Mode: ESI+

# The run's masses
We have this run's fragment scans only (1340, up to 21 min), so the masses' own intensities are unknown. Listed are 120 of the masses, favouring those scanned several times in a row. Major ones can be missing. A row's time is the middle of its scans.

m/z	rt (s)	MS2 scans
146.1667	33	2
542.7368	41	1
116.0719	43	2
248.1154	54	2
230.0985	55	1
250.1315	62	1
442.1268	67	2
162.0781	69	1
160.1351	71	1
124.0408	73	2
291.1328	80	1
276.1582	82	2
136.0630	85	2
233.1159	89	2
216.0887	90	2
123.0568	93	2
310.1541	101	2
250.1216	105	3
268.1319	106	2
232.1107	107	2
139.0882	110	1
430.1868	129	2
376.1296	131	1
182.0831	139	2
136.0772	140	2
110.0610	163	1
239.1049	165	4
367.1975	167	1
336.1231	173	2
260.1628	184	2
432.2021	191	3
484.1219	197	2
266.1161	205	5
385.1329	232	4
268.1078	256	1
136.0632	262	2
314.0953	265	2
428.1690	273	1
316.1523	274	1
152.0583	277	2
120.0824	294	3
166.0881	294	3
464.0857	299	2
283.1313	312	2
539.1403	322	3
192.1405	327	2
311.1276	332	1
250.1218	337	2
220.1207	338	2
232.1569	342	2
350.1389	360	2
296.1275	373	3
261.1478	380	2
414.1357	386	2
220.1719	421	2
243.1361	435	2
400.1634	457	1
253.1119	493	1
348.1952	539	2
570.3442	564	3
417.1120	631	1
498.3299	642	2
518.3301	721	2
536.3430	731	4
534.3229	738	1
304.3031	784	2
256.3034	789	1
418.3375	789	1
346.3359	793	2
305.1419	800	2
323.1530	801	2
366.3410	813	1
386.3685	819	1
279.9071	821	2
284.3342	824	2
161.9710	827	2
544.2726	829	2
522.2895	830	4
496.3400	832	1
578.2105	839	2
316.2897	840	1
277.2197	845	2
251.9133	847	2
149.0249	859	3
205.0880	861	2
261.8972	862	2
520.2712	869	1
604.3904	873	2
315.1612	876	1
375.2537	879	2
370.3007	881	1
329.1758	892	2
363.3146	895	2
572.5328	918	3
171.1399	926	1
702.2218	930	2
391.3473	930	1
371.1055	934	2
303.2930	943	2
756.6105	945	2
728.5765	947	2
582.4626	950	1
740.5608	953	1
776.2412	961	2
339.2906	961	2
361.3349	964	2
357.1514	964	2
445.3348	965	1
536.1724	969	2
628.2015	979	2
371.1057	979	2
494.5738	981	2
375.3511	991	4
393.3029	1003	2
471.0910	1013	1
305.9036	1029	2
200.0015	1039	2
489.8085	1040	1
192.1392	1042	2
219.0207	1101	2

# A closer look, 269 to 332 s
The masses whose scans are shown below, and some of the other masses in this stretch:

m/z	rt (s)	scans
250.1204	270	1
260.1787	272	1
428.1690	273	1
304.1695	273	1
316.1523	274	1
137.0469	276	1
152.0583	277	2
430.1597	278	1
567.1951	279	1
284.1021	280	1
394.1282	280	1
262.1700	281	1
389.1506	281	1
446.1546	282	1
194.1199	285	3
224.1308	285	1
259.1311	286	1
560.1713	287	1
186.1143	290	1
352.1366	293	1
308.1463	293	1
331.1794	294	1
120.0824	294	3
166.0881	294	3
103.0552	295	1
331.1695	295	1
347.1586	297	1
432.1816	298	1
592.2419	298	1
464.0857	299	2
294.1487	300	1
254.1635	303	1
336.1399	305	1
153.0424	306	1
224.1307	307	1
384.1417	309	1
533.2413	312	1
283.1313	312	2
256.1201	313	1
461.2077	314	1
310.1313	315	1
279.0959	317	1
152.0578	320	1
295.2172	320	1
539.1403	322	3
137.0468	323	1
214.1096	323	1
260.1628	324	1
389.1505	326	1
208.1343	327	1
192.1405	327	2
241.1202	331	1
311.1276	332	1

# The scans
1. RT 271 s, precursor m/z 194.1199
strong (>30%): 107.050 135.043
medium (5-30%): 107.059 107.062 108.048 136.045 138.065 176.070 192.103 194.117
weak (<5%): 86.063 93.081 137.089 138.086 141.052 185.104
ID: Ion formula probably C11H16NO2+. A better scan would help confirm this. Confidence 0.89.
Fragment ions: 107.050: C7H7O+ loss of C4H9NO; 135.043: C8H7O2+ loss of C3H9N; 194.117: C11H16NO2+ precursor

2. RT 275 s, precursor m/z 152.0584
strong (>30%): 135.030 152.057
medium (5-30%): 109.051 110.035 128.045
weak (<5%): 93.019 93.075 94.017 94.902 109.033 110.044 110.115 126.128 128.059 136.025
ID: Composition C5H6N5O+; not identified further. Confidence 1.00.
Fragment ions: 109.051: C4H5N4+ loss of HNCO; 110.035: C4H4N3O+ loss of CH2N2; 135.030: C5H3N4O+ loss of NH3; 152.057: C5H6N5O+ precursor

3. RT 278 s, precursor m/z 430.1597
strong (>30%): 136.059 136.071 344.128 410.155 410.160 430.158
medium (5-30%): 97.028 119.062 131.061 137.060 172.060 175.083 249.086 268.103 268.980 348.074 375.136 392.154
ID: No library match. Formula: undetermined. Precursor loses C6H10O5 to 268.103.

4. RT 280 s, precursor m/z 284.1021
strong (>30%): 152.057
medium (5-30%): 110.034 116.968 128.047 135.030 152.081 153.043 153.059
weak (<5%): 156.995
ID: Likely formula C10H13N5O5 ([M+H]+, ion C10H14N5O5+). Confidence 0.94.
Fragment ions: 110.034: C4H4N3O+; 152.057: C5H6N5O+; 152.081: C7H10N3O+
Chance of each structure for C10H13N5O5 [M+H]+: Guanosine, Nc1nc2c(ncn2C2OC(CO)C(O)C2O)c(=O)[nH]1 41%; not listed 59%

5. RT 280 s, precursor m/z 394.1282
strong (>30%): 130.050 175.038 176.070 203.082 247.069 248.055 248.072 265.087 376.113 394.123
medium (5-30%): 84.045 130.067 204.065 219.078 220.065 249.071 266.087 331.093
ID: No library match. Formula candidates: C17H20N3O8+ 0.36; C18H24N3O3S2+ 0.18. Precursor loses H2O to 376.113.

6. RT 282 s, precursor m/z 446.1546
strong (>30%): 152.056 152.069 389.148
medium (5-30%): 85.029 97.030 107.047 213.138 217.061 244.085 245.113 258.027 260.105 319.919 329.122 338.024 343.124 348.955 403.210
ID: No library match. Formula: undetermined. Low-mass fragments fit 97.030 C5H5O2+, 85.029 C4H5O2+.

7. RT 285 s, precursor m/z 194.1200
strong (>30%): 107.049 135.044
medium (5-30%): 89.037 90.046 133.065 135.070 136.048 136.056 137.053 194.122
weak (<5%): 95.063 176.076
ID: Ion formula probably C11H16NO2+. A better scan would help confirm this. Confidence 0.88.
Fragment ions: 89.037: C7H5+; 107.049: C7H7O+ loss of C4H9NO; 133.065: C9H9O+ loss of C2H7NO; 135.044: C8H7O2+ loss of C3H9N

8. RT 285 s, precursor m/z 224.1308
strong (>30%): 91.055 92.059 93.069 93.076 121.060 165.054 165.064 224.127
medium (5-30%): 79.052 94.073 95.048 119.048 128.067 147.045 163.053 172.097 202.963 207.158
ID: Ion formula probably C12H18NO3+.

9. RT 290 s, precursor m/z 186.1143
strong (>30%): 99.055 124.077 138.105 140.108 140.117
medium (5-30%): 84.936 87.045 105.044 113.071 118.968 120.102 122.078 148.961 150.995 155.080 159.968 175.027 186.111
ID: Likely formula C9H15NO3 ([M+H]+, ion C9H16NO3+). Some main peaks are unassigned, so the spectrum may be mixed.

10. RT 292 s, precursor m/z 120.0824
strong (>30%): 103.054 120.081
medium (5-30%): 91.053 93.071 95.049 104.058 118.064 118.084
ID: Composition C8H10N+; not identified further. Possibly formed in the source. Confidence 1.00.
Fragment ions: 91.053: C7H7+ loss of CH3N; 93.071: C7H9+ loss of HCN; 103.054: C8H7+ loss of NH3; 120.081: C8H10N+ precursor

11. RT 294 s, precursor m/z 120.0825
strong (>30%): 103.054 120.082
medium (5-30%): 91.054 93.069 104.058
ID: Composition C8H10N+; not identified further. Confidence 1.00.
Fragment ions: 91.054: C7H7+ loss of CH3N; 93.069: C7H9+ loss of HCN; 103.054: C8H7+ loss of NH3; 120.082: C8H10N+ precursor

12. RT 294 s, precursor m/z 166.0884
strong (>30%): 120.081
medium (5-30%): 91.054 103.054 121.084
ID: Phenylalanine, NC(Cc1ccccc1)C(=O)O; C9H11NO2, [M+H]+. No standard was run. Confidence 0.94. Class: Carboxylic acids and derivatives.
Fragment ions: 91.054: C7H7+ benzyl/tropylium; 103.054: C8H7+ loss of CH5NO2; 120.081: C8H10N+ phenylalanine immonium
Chance of each structure for C9H11NO2 [M+H]+: Phenylalanine, NC(Cc1ccccc1)C(=O)O 94%; not listed 6%

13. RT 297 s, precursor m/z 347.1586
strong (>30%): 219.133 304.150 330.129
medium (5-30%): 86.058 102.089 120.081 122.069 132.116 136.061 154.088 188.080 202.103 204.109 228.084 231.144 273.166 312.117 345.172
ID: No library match. Formula: undetermined. Precursor loses NH3 to 330.129, H2O + NH3 to 312.117, HNCO to 304.150. Low-mass fragments fit 86.058 C4H8NO+.

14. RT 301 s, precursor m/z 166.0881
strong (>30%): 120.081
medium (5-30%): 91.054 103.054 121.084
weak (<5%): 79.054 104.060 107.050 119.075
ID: Tentative: Phenylalanine (C9H11NO2, [M+H]+), NC(Cc1ccccc1)C(=O)O, or a close isomer.
Fragment ions: 79.054: C6H7+ loss of C3H5NO2; 91.054: C7H7+ loss of C2H5NO2; 103.054: C8H7+ loss of CH5NO2; 107.050: C7H7O+ loss of C2H5NO; 120.081: C8H10N+ loss of CH2O2

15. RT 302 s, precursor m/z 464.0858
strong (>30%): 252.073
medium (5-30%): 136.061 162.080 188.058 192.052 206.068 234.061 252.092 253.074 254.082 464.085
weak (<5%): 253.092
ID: C14H18N5O11P, [M+H]+: 2-[[9-[(2S,3S,4R,5R)-3,4-dihydroxy-5-(phosphonooxymethyl)oxolan-2-yl]purin-6-yl]amino]butanedioic acid or an isomer (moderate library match). n1cnc2c(ncn2C2OC(COP(=O)(O)O)C(O)C2O)c1NC(CC(=O)O)C(=O)O

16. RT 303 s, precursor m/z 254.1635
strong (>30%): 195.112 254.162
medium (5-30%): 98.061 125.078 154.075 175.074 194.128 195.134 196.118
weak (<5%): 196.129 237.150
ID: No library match. Formula: undetermined.

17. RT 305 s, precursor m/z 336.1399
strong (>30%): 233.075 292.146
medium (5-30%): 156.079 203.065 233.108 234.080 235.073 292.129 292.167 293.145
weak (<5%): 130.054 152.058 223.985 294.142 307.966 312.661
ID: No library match. Formula candidates: C16H22N3O3S+ 0.29. Precursor loses CO2 to 292.146.

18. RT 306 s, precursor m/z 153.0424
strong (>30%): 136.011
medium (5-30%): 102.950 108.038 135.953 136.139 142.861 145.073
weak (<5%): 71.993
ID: Ion formula probably C5H5N4O2+. Some main peaks are unassigned, so the spectrum may be mixed.

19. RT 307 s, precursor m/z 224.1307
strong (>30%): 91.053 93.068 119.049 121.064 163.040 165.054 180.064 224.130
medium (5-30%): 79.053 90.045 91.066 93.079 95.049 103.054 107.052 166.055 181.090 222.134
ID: Composition C12H18NO3+; not identified further. Confidence 0.91.
Fragment ions: 79.053: C6H7+; 91.053: C7H7+; 95.049: C6H7O+; 103.054: C8H7+; 119.049: C8H7O+; 121.064: C8H9O+; 165.054: C9H9O3+ loss of C3H9N; 180.064: C9H10NO3+ loss of C3H8; 224.130: C12H18NO3+ precursor

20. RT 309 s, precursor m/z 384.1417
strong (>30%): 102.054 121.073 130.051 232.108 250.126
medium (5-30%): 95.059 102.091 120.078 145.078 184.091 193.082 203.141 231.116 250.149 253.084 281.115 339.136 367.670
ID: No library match. Formula: undetermined. Low-mass fragments fit 102.054 C4H8NO2+.

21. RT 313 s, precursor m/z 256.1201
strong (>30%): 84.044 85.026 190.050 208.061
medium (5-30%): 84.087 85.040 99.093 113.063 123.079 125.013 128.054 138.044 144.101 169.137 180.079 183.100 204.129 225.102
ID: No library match. Formula candidates: C12H18NO5+ 0.40. Low-mass fragments fit 99.093 C5H11N2+, 85.040 C3H5N2O+.

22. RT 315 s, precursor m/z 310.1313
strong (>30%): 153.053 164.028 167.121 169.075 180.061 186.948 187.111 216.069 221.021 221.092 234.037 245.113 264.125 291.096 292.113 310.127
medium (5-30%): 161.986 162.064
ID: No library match. Formula: undetermined. Precursor loses CH2O2 to 264.125.

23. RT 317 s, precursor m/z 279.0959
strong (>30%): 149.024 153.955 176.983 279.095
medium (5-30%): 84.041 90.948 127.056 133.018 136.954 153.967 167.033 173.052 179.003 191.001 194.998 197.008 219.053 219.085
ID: Ion formula probably C18H16OP+. A better scan would help confirm this. Some main peaks are unassigned, so the spectrum may be mixed.

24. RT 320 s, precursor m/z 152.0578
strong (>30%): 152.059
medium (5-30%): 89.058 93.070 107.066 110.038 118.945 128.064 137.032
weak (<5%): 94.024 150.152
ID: Composition C5H6N5O+; not identified further. A better scan would help confirm this.

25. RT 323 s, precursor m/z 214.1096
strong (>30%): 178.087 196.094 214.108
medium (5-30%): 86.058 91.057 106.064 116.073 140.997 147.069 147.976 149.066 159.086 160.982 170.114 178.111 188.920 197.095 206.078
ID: Ion formula probably C10H16NO4+. Some main peaks are unassigned, so the spectrum may be mixed.

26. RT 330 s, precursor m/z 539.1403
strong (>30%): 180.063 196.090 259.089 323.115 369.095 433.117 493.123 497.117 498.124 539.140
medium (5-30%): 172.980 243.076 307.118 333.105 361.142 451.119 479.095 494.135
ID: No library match. Formula candidates: C19H27N2O16+ 0.16.

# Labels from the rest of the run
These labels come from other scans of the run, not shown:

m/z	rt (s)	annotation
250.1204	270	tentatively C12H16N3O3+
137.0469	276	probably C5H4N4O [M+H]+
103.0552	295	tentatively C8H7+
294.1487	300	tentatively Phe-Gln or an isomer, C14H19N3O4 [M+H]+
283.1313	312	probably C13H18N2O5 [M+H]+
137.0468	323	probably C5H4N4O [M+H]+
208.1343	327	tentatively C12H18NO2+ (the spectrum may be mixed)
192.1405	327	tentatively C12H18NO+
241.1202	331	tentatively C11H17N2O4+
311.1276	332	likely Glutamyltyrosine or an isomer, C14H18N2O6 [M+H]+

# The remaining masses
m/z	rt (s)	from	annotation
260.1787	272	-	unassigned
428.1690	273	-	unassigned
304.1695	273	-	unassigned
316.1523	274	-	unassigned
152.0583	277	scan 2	C5H6N5O+
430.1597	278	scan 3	unassigned
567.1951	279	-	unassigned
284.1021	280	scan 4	probably C10H13N5O5 [M+H]+
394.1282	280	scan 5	unassigned
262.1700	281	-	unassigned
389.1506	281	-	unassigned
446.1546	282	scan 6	unassigned
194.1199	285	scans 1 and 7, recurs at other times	tentatively C11H16NO2+ (perhaps background, or a peak's tail)
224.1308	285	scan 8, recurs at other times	tentatively C12H18NO3+ (perhaps background, or a peak's tail)
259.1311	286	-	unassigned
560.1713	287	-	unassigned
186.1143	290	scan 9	probably C9H15NO3 [M+H]+ (the spectrum may be mixed)
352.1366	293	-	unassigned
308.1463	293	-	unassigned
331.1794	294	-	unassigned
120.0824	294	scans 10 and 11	C8H10N+
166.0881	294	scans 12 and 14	Phenylalanine, C9H11NO2 [M+H]+
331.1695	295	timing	probably [2M+H]+ of the molecule that gives 166.0881 (Phenylalanine)
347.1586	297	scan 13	unassigned
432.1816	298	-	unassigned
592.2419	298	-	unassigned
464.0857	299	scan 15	tentatively 2-[[9-[(2S,3S,4R,5R)-3,4-dihydroxy-5-(phosphonooxymethyl)oxolan-2-yl]purin-6-yl]amino]butanedioic acid or an isomer, C14H18N5O11P [M+H]+
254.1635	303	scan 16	unassigned
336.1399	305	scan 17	unassigned
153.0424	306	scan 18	tentatively C5H5N4O2+ (the spectrum may be mixed)
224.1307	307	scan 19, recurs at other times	C12H18NO3+ (perhaps background, or a peak's tail)
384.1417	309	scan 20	unassigned
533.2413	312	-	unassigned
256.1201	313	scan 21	unassigned
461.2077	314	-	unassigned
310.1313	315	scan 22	unassigned
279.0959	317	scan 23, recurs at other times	tentatively C18H16OP+ (the spectrum may be mixed) (perhaps background, or a peak's tail)
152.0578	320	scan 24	probably C5H6N5O+
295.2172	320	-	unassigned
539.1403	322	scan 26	unassigned
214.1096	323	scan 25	tentatively C10H16NO4+ (the spectrum may be mixed)
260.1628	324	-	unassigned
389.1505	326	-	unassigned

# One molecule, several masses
- At 294 s, 2 masses probably come from one molecule, Phenylalanine (C9H11NO2): 166.0881 [M+H]+ and 331.1695 [2M+H]+.